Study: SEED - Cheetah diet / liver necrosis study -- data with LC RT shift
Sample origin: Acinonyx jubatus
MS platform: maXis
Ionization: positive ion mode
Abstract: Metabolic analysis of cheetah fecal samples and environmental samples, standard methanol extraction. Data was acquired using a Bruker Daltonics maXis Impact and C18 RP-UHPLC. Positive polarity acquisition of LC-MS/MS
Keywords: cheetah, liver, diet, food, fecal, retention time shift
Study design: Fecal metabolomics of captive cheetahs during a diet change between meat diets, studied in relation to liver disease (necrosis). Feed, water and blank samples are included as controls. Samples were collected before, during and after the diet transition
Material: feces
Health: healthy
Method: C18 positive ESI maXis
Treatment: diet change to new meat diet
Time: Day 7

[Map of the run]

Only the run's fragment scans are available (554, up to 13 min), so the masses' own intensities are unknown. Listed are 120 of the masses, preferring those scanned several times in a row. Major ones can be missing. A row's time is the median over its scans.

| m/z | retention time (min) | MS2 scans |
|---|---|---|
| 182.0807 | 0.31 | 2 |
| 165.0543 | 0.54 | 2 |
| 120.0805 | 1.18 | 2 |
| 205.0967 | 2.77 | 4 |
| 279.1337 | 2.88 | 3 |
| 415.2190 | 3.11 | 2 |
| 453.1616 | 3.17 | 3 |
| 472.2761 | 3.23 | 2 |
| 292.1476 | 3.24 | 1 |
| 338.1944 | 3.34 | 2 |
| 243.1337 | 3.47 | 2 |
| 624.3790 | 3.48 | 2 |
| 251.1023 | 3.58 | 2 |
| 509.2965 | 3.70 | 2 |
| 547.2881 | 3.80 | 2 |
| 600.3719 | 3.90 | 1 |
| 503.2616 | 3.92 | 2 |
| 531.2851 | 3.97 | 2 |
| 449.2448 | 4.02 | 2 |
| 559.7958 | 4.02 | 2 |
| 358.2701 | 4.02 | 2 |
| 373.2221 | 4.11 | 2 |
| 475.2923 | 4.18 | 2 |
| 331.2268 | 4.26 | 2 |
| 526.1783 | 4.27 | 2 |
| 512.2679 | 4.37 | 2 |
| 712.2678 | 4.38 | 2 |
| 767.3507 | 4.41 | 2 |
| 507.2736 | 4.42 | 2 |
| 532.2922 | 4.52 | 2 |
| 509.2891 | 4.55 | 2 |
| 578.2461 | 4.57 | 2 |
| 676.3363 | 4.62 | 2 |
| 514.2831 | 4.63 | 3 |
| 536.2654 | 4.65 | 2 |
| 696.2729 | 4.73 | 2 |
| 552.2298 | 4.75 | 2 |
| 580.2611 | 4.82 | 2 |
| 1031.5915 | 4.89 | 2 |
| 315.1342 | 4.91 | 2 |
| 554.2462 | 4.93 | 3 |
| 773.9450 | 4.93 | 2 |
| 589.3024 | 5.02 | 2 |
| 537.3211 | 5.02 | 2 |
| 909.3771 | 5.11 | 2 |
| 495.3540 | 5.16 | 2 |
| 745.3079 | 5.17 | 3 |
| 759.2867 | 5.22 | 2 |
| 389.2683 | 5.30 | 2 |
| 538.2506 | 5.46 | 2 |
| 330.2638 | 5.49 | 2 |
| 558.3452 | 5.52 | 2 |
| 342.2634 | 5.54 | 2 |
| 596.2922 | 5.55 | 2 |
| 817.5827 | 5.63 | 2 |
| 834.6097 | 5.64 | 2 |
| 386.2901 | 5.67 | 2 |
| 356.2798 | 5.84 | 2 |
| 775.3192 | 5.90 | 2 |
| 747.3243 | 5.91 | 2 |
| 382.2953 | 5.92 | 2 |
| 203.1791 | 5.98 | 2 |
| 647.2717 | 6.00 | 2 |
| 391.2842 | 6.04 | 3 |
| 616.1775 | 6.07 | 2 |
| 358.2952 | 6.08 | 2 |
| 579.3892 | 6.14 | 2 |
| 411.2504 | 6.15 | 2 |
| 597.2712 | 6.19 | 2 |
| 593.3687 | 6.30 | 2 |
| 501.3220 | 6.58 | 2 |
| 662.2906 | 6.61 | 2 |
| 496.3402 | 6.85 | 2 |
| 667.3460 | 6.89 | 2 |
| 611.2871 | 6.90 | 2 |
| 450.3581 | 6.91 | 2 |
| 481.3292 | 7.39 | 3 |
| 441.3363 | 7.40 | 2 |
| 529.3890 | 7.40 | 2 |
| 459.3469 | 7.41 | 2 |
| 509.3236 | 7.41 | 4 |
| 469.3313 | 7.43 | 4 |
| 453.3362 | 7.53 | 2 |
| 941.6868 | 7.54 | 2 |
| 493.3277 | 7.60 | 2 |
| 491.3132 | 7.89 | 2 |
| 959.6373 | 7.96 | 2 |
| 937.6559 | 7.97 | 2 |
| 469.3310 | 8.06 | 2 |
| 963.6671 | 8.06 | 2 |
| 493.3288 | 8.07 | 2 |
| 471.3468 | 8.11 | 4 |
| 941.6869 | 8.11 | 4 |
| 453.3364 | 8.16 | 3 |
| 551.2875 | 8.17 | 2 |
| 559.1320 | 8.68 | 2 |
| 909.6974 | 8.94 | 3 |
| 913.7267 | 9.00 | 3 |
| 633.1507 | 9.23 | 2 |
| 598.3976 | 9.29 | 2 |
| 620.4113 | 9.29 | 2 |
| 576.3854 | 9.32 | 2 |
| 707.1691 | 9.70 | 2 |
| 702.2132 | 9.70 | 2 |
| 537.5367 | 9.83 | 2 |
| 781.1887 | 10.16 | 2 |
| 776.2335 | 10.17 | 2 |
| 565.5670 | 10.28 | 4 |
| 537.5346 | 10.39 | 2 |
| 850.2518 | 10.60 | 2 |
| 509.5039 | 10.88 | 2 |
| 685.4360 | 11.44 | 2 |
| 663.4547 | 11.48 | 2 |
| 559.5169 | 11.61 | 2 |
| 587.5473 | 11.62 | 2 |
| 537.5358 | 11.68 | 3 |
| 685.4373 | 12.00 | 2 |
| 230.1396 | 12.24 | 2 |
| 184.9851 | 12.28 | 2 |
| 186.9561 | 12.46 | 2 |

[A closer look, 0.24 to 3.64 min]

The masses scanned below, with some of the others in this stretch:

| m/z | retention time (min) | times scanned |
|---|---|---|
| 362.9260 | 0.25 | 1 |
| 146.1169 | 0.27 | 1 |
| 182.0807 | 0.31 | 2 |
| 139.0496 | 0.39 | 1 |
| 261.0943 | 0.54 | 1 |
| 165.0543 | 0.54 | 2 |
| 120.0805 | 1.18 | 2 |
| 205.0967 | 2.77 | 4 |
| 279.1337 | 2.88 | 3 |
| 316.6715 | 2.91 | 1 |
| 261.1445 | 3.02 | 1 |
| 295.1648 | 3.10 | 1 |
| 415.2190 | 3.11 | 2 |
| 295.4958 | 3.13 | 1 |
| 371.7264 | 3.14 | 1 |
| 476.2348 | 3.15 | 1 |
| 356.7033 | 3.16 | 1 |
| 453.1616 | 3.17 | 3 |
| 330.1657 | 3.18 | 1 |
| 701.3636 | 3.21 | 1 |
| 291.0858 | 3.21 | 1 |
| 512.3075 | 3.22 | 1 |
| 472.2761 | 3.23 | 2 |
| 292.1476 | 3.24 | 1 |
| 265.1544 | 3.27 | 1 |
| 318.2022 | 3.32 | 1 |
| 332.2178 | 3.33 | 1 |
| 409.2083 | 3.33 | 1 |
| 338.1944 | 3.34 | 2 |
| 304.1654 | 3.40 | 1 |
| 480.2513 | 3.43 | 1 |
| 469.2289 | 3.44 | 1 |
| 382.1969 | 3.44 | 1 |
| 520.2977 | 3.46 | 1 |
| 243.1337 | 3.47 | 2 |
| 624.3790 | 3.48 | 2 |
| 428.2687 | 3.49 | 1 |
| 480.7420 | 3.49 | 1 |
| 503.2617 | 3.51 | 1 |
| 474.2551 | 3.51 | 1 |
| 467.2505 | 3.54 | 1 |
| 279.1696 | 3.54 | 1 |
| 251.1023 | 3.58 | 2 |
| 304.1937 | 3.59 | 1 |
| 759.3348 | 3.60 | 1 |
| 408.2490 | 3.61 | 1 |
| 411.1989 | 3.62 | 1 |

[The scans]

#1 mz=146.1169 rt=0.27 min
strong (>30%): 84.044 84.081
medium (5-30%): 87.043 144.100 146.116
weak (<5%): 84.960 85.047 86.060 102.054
Ion formula C7H16NO2+; adduct and structure open. (p = 1.00).
Fragment ions: m/z 84.044 C4H6NO+ | m/z 84.081 C5H10N+ (C2H6O2 lost) | m/z 87.043 C4H7O2+ (C3H9N lost) | m/z 146.116 C7H16NO2+ (precursor)

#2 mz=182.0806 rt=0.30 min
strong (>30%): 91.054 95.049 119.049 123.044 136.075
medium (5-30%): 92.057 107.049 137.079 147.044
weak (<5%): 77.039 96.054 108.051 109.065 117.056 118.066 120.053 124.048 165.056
[M+H]+, C9H11NO3, O=C(O)C(N)Cc1ccc(O)cc1, Tyrosine [level 2].
Fragment ions: m/z 77.039 C6H5+ phenyl | m/z 91.054 C7H7+ benzyl/tropylium | m/z 95.049 C6H7O+ (piece *c1ccc(O)cc1) | m/z 107.049 C7H7O+ hydroxybenzyl | m/z 109.065 C7H9O+ (piece *Cc1ccc(O)cc1) | m/z 118.066 C8H8N+ (CH2O2 + H2O lost) | m/z 119.049 C8H7O+ (CH5NO2 lost) | m/z 123.044 C7H7O2+ (C2H5NO lost) | m/z 136.075 C8H10NO+ tyrosine immonium | m/z 147.044 C9H7O2+ (H2O + NH3 lost)

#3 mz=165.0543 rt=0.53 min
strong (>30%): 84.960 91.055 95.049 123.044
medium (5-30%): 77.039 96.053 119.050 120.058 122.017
Ion formula C9H9O3+; adduct and structure open. (p = 1.00).
Fragment ions: m/z 77.039 C6H5+ (C3H4O3 lost) | m/z 91.055 C7H7+ (C2H2O3 lost) | m/z 95.049 C6H7O+ (C3H2O2 lost) | m/z 119.050 C8H7O+ (CH2O2 lost) | m/z 123.044 C7H7O2+ (C2H2O lost)

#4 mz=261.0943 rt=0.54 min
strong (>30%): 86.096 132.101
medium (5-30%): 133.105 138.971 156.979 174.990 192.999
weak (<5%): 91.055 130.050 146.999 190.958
Low-mass fragments fit 86.096 C5H12N+.

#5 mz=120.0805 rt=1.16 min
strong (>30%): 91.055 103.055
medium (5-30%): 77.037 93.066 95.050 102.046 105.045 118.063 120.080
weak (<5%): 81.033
Ion formula C8H10N+; adduct and structure open. (p = 1.00).
Fragment ions: m/z 91.055 C7H7+ (CH3N lost) | m/z 102.046 C8H6+• | m/z 103.055 C8H7+ (NH3 lost) | m/z 120.080 C8H10N+ (precursor)

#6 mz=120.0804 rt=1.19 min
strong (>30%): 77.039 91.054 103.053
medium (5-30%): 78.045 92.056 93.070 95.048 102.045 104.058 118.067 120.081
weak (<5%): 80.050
Ion formula C8H10N+; adduct and structure open. (p = 1.00).
Fragment ions: m/z 77.039 C6H5+ (C2H5N lost) | m/z 80.050 C5H6N+ (C3H4 lost) | m/z 91.054 C7H7+ (CH3N lost) | m/z 93.070 C7H9+ (HCN lost) | m/z 102.045 C8H6+• | m/z 103.053 C8H7+ (NH3 lost) | m/z 120.081 C8H10N+ (precursor)

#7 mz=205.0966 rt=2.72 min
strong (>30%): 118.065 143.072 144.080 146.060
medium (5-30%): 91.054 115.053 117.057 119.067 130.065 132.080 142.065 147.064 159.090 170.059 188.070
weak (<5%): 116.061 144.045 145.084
Tryptophan, C11H12N2O2, [M+H]+, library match (level 2). SMILES NC(Cc1c[nH]c2ccccc12)C(=O)O. (Indoles and derivatives).
Fragment ions: m/z 91.054 C7H7+ (C4H6N2O2 lost) | m/z 115.053 C9H7+ (C2H6N2O2 lost) | m/z 117.057 C8H7N+• | m/z 118.065 C8H8N+ (piece *c1c[nH]c2ccccc12) | m/z 130.065 C9H8N+ indolylmethyl (quinolinium) | m/z 132.080 C9H10N+ (piece *Cc1c[nH]c2ccccc12) | m/z 142.065 C10H8N+ (CH5NO2 lost) | m/z 143.072 C10H9N+• | m/z 144.080 C10H10N+ (CH3NO2 lost) | m/z 146.060 C9H8NO+ (C2H5NO lost) | m/z 170.059 C11H8NO+ (H2O + NH3 lost) | m/z 188.070 C11H10NO2+ (NH3 lost)

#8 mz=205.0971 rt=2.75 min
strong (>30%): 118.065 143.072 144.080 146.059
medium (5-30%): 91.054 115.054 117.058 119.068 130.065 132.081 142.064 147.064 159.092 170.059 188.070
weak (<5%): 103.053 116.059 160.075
[M+H]+ of Tryptophan (C11H12N2O2); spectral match. NC(Cc1c[nH]c2ccccc12)C(=O)O Isomers are not excluded.
Fragment ions: m/z 91.054 C7H7+ (C4H6N2O2 lost) | m/z 115.054 C9H7+ (C2H6N2O2 lost) | m/z 117.058 C8H7N+• | m/z 118.065 C8H8N+ (piece *c1c[nH]c2ccccc12) | m/z 130.065 C9H8N+ indolylmethyl (quinolinium) | m/z 132.081 C9H10N+ (piece *Cc1c[nH]c2ccccc12) | m/z 142.064 C10H8N+ (CH5NO2 lost) | m/z 143.072 C10H9N+• | m/z 144.080 C10H10N+ (CH3NO2 lost) | m/z 146.059 C9H8NO+ (C2H5NO lost) | m/z 159.092 C10H11N2+ tryptophan immonium | m/z 170.059 C11H8NO+ (H2O + NH3 lost) | m/z 188.070 C11H10NO2+ (NH3 lost)

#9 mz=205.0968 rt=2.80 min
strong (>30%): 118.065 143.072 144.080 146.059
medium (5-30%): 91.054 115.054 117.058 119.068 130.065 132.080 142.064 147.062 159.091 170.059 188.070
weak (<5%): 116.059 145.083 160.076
Putatively Tryptophan (C11H12N2O2, [M+H]+): NC(Cc1c[nH]c2ccccc12)C(=O)O. (Indoles and derivatives).
Fragment ions: m/z 91.054 C7H7+ (C4H6N2O2 lost) | m/z 115.054 C9H7+ (C2H6N2O2 lost) | m/z 117.058 C8H7N+• | m/z 118.065 C8H8N+ (piece *c1c[nH]c2ccccc12) | m/z 130.065 C9H8N+ indolylmethyl (quinolinium) | m/z 132.080 C9H10N+ (piece *Cc1c[nH]c2ccccc12) | m/z 142.064 C10H8N+ (CH5NO2 lost) | m/z 143.072 C10H9N+• | m/z 144.080 C10H10N+ (CH3NO2 lost) | m/z 146.059 C9H8NO+ (C2H5NO lost) | m/z 159.091 C10H11N2+ tryptophan immonium | m/z 170.059 C11H8NO+ (H2O + NH3 lost) | m/z 188.070 C11H10NO2+ (NH3 lost)

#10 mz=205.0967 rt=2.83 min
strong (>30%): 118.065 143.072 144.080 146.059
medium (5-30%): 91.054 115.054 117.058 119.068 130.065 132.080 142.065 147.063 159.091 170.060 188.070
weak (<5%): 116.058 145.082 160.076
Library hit: Tryptophan; C11H12N2O2; [M+H]+; c1(CC(N)C(=O)O)c[nH]c2ccccc12.
Fragment ions: m/z 91.054 C7H7+ (C4H6N2O2 lost) | m/z 115.054 C9H7+ (C2H6N2O2 lost) | m/z 117.058 C8H7N+• | m/z 118.065 C8H8N+ (piece *c1c[nH]c2ccccc12) | m/z 130.065 C9H8N+ indolylmethyl (quinolinium) | m/z 132.080 C9H10N+ (piece *Cc1c[nH]c2ccccc12) | m/z 142.065 C10H8N+ (CH5NO2 lost) | m/z 143.072 C10H9N+• | m/z 144.080 C10H10N+ (CH3NO2 lost) | m/z 146.059 C9H8NO+ (C2H5NO lost) | m/z 159.091 C10H11N2+ tryptophan immonium | m/z 170.060 C11H8NO+ (H2O + NH3 lost) | m/z 188.070 C11H10NO2+ (NH3 lost)

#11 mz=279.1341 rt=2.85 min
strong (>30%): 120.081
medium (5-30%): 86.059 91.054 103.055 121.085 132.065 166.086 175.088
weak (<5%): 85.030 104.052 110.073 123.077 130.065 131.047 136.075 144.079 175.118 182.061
Ion C14H19N2O4+, likely [M+H]+ of C14H18N2O4; structure open. (p = 0.97). Likely class: Carboxylic acids and derivatives.
Fragment ions: m/z 86.059 C4H8NO+ (C10H11NO3 lost) | m/z 91.054 C7H7+ (C7H12N2O4 lost) | m/z 103.055 C8H7+ (C6H12N2O4 lost) | m/z 120.081 C8H10N+ (C6H9NO4 lost) | m/z 132.065 C5H10NO3+ (C9H9NO lost) | m/z 166.086 C9H12NO2+ (C5H7NO2 lost)

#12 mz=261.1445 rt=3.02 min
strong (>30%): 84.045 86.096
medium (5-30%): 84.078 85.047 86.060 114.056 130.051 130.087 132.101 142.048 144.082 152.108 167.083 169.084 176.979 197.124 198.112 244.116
Ion formula probably C11H21N2O5+. (p = 0.72). Likely class: Carboxylic acids and derivatives. A better scan would help confirm this.
Fragment ions: m/z 84.045 C4H6NO+ (C7H15NO4 lost) | m/z 86.060 C4H8NO+ (C7H13NO4 lost) | m/z 86.096 C5H12N+ (C6H9NO5 lost) | m/z 114.056 C5H8NO2+ (C6H13NO3 lost) | m/z 132.101 C6H14NO2+ (C5H7NO3 lost) | m/z 198.112 C10H16NO3+ (CH5NO2 lost)

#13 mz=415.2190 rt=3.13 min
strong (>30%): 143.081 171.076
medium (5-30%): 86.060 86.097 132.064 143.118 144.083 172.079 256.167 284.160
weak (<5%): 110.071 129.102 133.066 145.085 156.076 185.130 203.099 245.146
Ion C18H31N4O7+, likely [M+H]+ of C18H30N4O7; structure open. (p = 0.98).
Chance of each structure for C18H30N4O7 [M+H]+: 7% CC(C)CC(NC(=O)CNC(=O)C1CC(O)CN1)C(=O)N1CC(O)CC1C(=O)O (in silico) | 3% CC(=O)NC(C)C(=O)NCC(=O)NC(CC(C)C)C(=O)N1CC(O)CC1C(=O)O (in silico) | 90% something else
Fragment ions: m/z 86.060 C4H8NO+ | m/z 110.071 C5H8N3+ | m/z 129.102 C6H13N2O+ | m/z 143.081 C6H11N2O2+ | m/z 143.118 C7H15N2O+ | m/z 171.076 C7H11N2O3+ | m/z 284.160 C13H22N3O4+ (C5H9NO3 lost)

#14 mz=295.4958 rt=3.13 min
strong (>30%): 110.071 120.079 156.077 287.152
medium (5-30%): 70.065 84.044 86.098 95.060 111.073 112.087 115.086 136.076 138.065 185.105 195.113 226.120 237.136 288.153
Low-mass fragments fit 95.060 C5H7N2+, 84.044 C4H6NO+, 70.065 C4H8N+.

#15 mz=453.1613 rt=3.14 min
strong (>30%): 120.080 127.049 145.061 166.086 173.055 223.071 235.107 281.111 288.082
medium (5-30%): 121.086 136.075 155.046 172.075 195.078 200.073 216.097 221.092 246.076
Ion C19H25N4O9+, likely [M+H]+ of C19H24N4O9; structure open. (p = 0.93).
Chance of each structure for C19H24N4O9 [M+H]+: 7% NCC(=O)NC(CC(=O)O)C(=O)NC(CC(=O)O)C(=O)NC(Cc1ccccc1)C(=O)O (in silico) | 4% NC(CC(=O)O)C(=O)NCC(=O)NC(CC(=O)O)C(=O)NC(Cc1ccccc1)C(=O)O (in silico) | 89% something else
Fragment ions: m/z 120.080 C8H10N+ | m/z 127.049 C5H7N2O2+ | m/z 136.075 C8H10NO+ | m/z 145.061 C5H9N2O3+ | m/z 155.046 C6H7N2O3+ | m/z 166.086 C9H12NO2+ | m/z 172.075 C11H10NO+ | m/z 173.055 C6H9N2O4+ | m/z 195.078 C12H9N3+• | m/z 216.097 C8H14N3O4+ | m/z 221.092 C11H13N2O3+ | m/z 223.071 C10H11N2O4+ | m/z 235.107 C12H15N2O3+ | m/z 246.076 C13H12NO4+ | m/z 288.082 C10H14N3O7+ (C9H11NO2 lost)

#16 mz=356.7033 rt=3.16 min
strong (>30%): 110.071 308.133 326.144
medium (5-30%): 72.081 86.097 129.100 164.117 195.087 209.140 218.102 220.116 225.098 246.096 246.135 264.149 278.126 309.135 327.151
Low-mass fragments fit 110.071 C5H8N3+, 86.097 C5H12N+.

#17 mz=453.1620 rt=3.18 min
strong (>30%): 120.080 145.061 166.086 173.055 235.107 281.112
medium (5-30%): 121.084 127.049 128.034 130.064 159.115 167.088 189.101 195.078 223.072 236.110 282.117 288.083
Ion C19H25N4O9+, likely [M+H]+ of C19H24N4O9; structure open. (p = 0.96).
Chance of each structure for C19H24N4O9 [M+H]+: 13% NC(CC(=O)O)C(=O)NCC(=O)NC(CC(=O)O)C(=O)NC(Cc1ccccc1)C(=O)O (in silico) | 3% NC(CC(=O)O)C(=O)NCC(=O)NC(CC(=O)NC(Cc1ccccc1)C(=O)O)C(=O)O (in silico) | 84% something else
Fragment ions: m/z 120.080 C8H10N+ | m/z 127.049 C5H7N2O2+ | m/z 128.034 C5H6NO3+ | m/z 130.064 C9H8N+ | m/z 145.061 C5H9N2O3+ | m/z 166.086 C9H12NO2+ | m/z 173.055 C6H9N2O4+ | m/z 189.101 C11H13N2O+ | m/z 235.107 C12H15N2O3+ | m/z 281.112 C13H17N2O5+ (C6H8N2O4 lost)

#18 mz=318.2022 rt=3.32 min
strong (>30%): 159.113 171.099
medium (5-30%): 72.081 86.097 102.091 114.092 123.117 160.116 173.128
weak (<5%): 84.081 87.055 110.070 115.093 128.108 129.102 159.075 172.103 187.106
Ion C14H28N3O5+, likely [M+H]+ of C14H27N3O5; structure open. (p = 0.94).
Chance of each structure for C14H27N3O5 [M+H]+: 8% Ser-Val-Leu, CC(C)CC(NC(=O)C(NC(=O)C(N)CO)C(C)C)C(=O)O | 6% Ser-Val-Ile, CCC(C)C(NC(=O)C(NC(=O)C(N)CO)C(C)C)C(=O)O | 4% Ser-Leu-Val, CC(C)CC(NC(=O)C(N)CO)C(=O)NC(C(=O)O)C(C)C | 82% something else
Fragment ions: m/z 72.081 C4H10N+ | m/z 84.081 C5H10N+ | m/z 86.097 C5H12N+ | m/z 102.091 C5H12NO+ | m/z 110.070 C5H8N3+ | m/z 114.092 C6H12NO+ | m/z 123.117 C9H15+ (C5H13N3O5 lost) | m/z 159.113 C7H15N2O2+ (C7H13NO3 lost) | m/z 173.128 C8H17N2O2+ (C6H11NO3 lost)

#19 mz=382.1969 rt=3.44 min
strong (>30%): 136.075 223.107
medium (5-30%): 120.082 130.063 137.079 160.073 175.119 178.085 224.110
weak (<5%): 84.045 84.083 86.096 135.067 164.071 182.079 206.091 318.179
Ion C18H28N3O6+, likely [M+H]+ of C18H27N3O6; structure open. (p = 0.90).
Chance of each structure for C18H27N3O6 [M+H]+: 10% Tyr-Ser-Leu, CC(C)CC(NC(=O)C(CO)NC(=O)C(N)Cc1ccc(O)cc1)C(=O)O | 7% Ser-Tyr-Leu, CC(C)CC(NC(=O)C(Cc1ccc(O)cc1)NC(=O)C(N)CO)C(=O)O | 3% Ser-Tyr-Ile, CCC(C)C(NC(=O)C(Cc1ccc(O)cc1)NC(=O)C(N)CO)C(=O)O | 80% something else
Fragment ions: m/z 84.045 C4H6NO+ | m/z 86.096 C5H12N+ | m/z 136.075 C8H10NO+ | m/z 164.071 C9H10NO2+ | m/z 178.085 C10H12NO2+ | m/z 223.107 C11H15N2O3+ (C7H13NO3 lost)

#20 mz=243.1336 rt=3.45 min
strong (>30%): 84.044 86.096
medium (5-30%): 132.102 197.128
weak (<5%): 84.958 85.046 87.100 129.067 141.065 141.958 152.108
Ion formula C11H19N2O4+; adduct and structure open. (p = 1.00).
Fragment ions: m/z 84.044 C4H6NO+ (C7H13NO3 lost) | m/z 86.096 C5H12N+ (C6H7NO4 lost) | m/z 132.102 C6H14NO2+ (C5H5NO2 lost) | m/z 197.128 C10H17N2O2+ (CH2O2 lost)

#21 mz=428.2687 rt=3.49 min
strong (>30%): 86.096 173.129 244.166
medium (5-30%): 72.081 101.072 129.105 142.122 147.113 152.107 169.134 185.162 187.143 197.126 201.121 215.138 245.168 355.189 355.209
Low-mass fragments fit 173.129 C8H17N2O2+, 147.113 C6H15N2O2+, 142.122 C8H16NO+, 86.096 C5H12N+.

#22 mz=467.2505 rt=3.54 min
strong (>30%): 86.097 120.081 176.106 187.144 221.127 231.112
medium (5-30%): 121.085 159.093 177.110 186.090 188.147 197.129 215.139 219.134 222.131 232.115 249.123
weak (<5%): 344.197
Ion C22H35N4O7+, likely [M+H]+ of C22H34N4O7; structure open. (p = 1.00). Likely class: Polypeptides.
Chance of each structure for C22H34N4O7 [M+H]+: 16% CC(C)CC(NC(=O)C(NC(=O)C(N)Cc1ccccc1)C(C)O)C(=O)NC(CO)C(=O)O (in silico) | 7% CCC(C)C(NC(=O)C(NC(=O)C(N)Cc1ccccc1)C(C)O)C(=O)NC(CO)C(=O)O (in silico) | 77% something else
Fragment ions: m/z 86.097 C5H12N+ | m/z 120.081 C8H10N+ | m/z 176.106 C11H14NO+ | m/z 186.090 C12H12NO+ | m/z 187.144 C9H19N2O2+ | m/z 215.139 C10H19N2O3+ | m/z 219.134 C9H19N2O4+ | m/z 231.112 C13H15N2O2+ | m/z 249.123 C13H17N2O3+

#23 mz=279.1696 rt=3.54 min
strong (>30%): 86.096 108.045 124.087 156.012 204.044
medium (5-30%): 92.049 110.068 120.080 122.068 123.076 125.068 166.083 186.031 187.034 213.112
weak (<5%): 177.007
Ion formula probably C15H23N2O3+. Some main peaks are unassigned, so the spectrum may be mixed.

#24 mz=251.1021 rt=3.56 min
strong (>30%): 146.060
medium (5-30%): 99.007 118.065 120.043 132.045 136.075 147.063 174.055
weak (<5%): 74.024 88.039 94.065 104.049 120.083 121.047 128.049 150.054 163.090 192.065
[M+H]+ of C12H14N2O4; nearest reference CC(=O)NC(CC(=O)c1ccccc1N)C(=O)O, or a close isomer.
Fragment ions: m/z 74.024 C2H4NO2+ (C10H11NO2 lost) | m/z 88.039 C3H6NO2+ (C9H9NO2 lost) | m/z 94.065 C6H8N+ (C6H7NO4 lost) | m/z 99.007 C4H3O3+ (C8H12N2O lost) | m/z 104.049 C7H6N+ (C5H9NO4 lost) | m/z 120.043 C7H6NO+ (C5H9NO3 lost) | m/z 132.045 C8H6NO+ (C4H9NO3 lost) | m/z 136.075 C8H10NO+ (C4H5NO3 lost) | m/z 146.060 C9H8NO+ (C3H7NO3 lost) | m/z 174.055 C10H8NO2+ (C2H7NO2 lost) | m/z 192.065 C10H10NO3+ (C2H5NO lost)

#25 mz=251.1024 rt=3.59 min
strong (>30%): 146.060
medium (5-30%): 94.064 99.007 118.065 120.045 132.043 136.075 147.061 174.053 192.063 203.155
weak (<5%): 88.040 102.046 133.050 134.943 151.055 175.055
[M+H]+ of C12H14N2O4, probably 2-acetamido-4-(2-aminophenyl)-4-oxobutanoic acid, CC(=O)NC(CC(=O)c1ccccc1N)C(=O)O. (p = 0.84). Likely class: Organooxygen compounds.
Chance of each structure for C12H14N2O4 [M+H]+: 84% 2-acetamido-4-(2-aminophenyl)-4-oxobutanoic acid, CC(=O)NC(CC(=O)c1ccccc1N)C(=O)O | 16% something else
Fragment ions: m/z 88.040 C3H6NO2+ (C9H9NO2 lost) | m/z 94.064 C6H8N+ (piece *c1ccccc1N) | m/z 99.007 C4H3O3+ (C8H12N2O lost) | m/z 118.065 C8H8N+ (C4H7NO4 lost) | m/z 120.045 C7H6NO+ (piece *C(=O)c1ccccc1N) | m/z 132.043 C8H6NO+ (C4H9NO3 lost) | m/z 136.075 C8H10NO+ (piece *CC(=O)c1ccccc1N) | m/z 146.060 C9H8NO+ (C3H7NO3 lost)

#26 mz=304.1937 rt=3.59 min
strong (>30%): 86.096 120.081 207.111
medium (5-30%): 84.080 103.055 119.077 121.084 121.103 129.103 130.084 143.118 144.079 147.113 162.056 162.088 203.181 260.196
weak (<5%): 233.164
Low-mass fragments fit 147.113 C6H15N2O2+, 86.096 C5H12N+.

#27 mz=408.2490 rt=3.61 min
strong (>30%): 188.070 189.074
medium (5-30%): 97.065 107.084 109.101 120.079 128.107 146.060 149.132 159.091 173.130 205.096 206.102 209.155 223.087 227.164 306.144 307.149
Ion C21H34N3O5+, likely [M+H]+ of C21H33N3O5; structure open. A better scan would help confirm this. (p = 0.76).
Chance of each structure for C21H33N3O5 [M+H]+: 12% Tyr-Leu-Leu, CC(C)CC(NC(=O)C(CC(C)C)NC(=O)C(N)Cc1ccc(O)cc1)C(=O)O | 4% Neurotensin 11-13, CCC(C)C(NC(=O)C(N)Cc1ccc(O)cc1)C(=O)NC(CC(C)C)C(=O)O | 3% Tyr-Leu-Ile, CCC(C)C(NC(=O)C(CC(C)C)NC(=O)C(N)Cc1ccc(O)cc1)C(=O)O | 81% something else
Fragment ions: m/z 97.065 C6H9O+ | m/z 109.101 C8H13+ | m/z 128.107 C7H14NO+ | m/z 146.060 C9H8NO+ | m/z 149.132 C11H17+ | m/z 159.091 C10H11N2+ | m/z 188.070 C11H10NO2+ | m/z 205.096 C11H13N2O2+ | m/z 206.102 C8H16NO5+ | m/z 223.087 C14H11N2O+ | m/z 227.164 C13H23O3+ (C8H11N3O2 lost) | m/z 306.144 C15H20N3O4+ (C6H14O lost)

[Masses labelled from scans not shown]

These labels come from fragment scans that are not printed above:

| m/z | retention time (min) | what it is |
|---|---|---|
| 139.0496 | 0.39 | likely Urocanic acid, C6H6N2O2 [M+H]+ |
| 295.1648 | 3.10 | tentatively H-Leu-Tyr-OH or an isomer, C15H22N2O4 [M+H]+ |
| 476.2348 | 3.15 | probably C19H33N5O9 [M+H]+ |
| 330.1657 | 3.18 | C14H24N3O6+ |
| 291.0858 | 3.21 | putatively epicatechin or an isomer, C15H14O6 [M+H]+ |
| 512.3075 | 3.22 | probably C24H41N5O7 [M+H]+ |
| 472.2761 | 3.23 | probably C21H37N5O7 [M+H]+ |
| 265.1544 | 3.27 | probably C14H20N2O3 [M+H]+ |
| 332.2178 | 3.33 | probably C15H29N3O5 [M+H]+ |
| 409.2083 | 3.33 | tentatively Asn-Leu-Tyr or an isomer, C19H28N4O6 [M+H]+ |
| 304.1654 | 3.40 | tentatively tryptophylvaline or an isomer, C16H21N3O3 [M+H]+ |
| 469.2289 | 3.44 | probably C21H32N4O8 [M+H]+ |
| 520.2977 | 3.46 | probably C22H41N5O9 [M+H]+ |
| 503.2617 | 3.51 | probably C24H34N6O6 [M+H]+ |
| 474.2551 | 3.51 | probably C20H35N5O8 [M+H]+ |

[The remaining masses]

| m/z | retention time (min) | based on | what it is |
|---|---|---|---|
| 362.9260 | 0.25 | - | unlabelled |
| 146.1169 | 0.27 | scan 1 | C7H16NO2+ |
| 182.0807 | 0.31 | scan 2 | putatively Tyrosine, C9H11NO3 [M+H]+ |
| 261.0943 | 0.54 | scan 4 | unlabelled |
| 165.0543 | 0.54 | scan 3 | C9H9O3+ |
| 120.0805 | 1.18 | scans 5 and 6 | C8H10N+ |
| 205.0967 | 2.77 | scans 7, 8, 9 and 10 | putatively Tryptophan, C11H12N2O2 [M+H]+ |
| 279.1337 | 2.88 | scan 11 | probably C14H18N2O4 [M+H]+ |
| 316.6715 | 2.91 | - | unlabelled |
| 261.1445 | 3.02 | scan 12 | tentatively C11H21N2O5+ |
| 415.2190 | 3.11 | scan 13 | probably C18H30N4O7 [M+H]+ |
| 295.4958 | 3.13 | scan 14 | unlabelled |
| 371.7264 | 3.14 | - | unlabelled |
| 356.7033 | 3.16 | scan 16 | unlabelled |
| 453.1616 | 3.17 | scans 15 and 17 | probably C19H24N4O9 [M+H]+ |
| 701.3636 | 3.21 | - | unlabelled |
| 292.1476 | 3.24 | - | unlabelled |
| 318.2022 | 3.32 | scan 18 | probably C14H27N3O5 [M+H]+ |
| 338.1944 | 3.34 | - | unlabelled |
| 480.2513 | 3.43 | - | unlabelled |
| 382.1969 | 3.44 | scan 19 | probably C18H27N3O6 [M+H]+ |
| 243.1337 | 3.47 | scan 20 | C11H19N2O4+ |
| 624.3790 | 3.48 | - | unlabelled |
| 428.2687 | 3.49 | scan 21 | unlabelled |
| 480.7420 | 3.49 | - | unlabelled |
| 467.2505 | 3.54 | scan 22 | probably C22H34N4O7 [M+H]+ |
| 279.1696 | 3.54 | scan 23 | tentatively C15H23N2O3+ (the spectrum may be mixed) |
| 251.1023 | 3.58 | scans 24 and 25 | likely 2-acetamido-4-(2-aminophenyl)-4-oxobutanoic acid, C12H14N2O4 [M+H]+ |
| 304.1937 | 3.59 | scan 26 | unlabelled |
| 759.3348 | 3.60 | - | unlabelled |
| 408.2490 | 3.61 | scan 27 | probably C21H33N3O5 [M+H]+ |
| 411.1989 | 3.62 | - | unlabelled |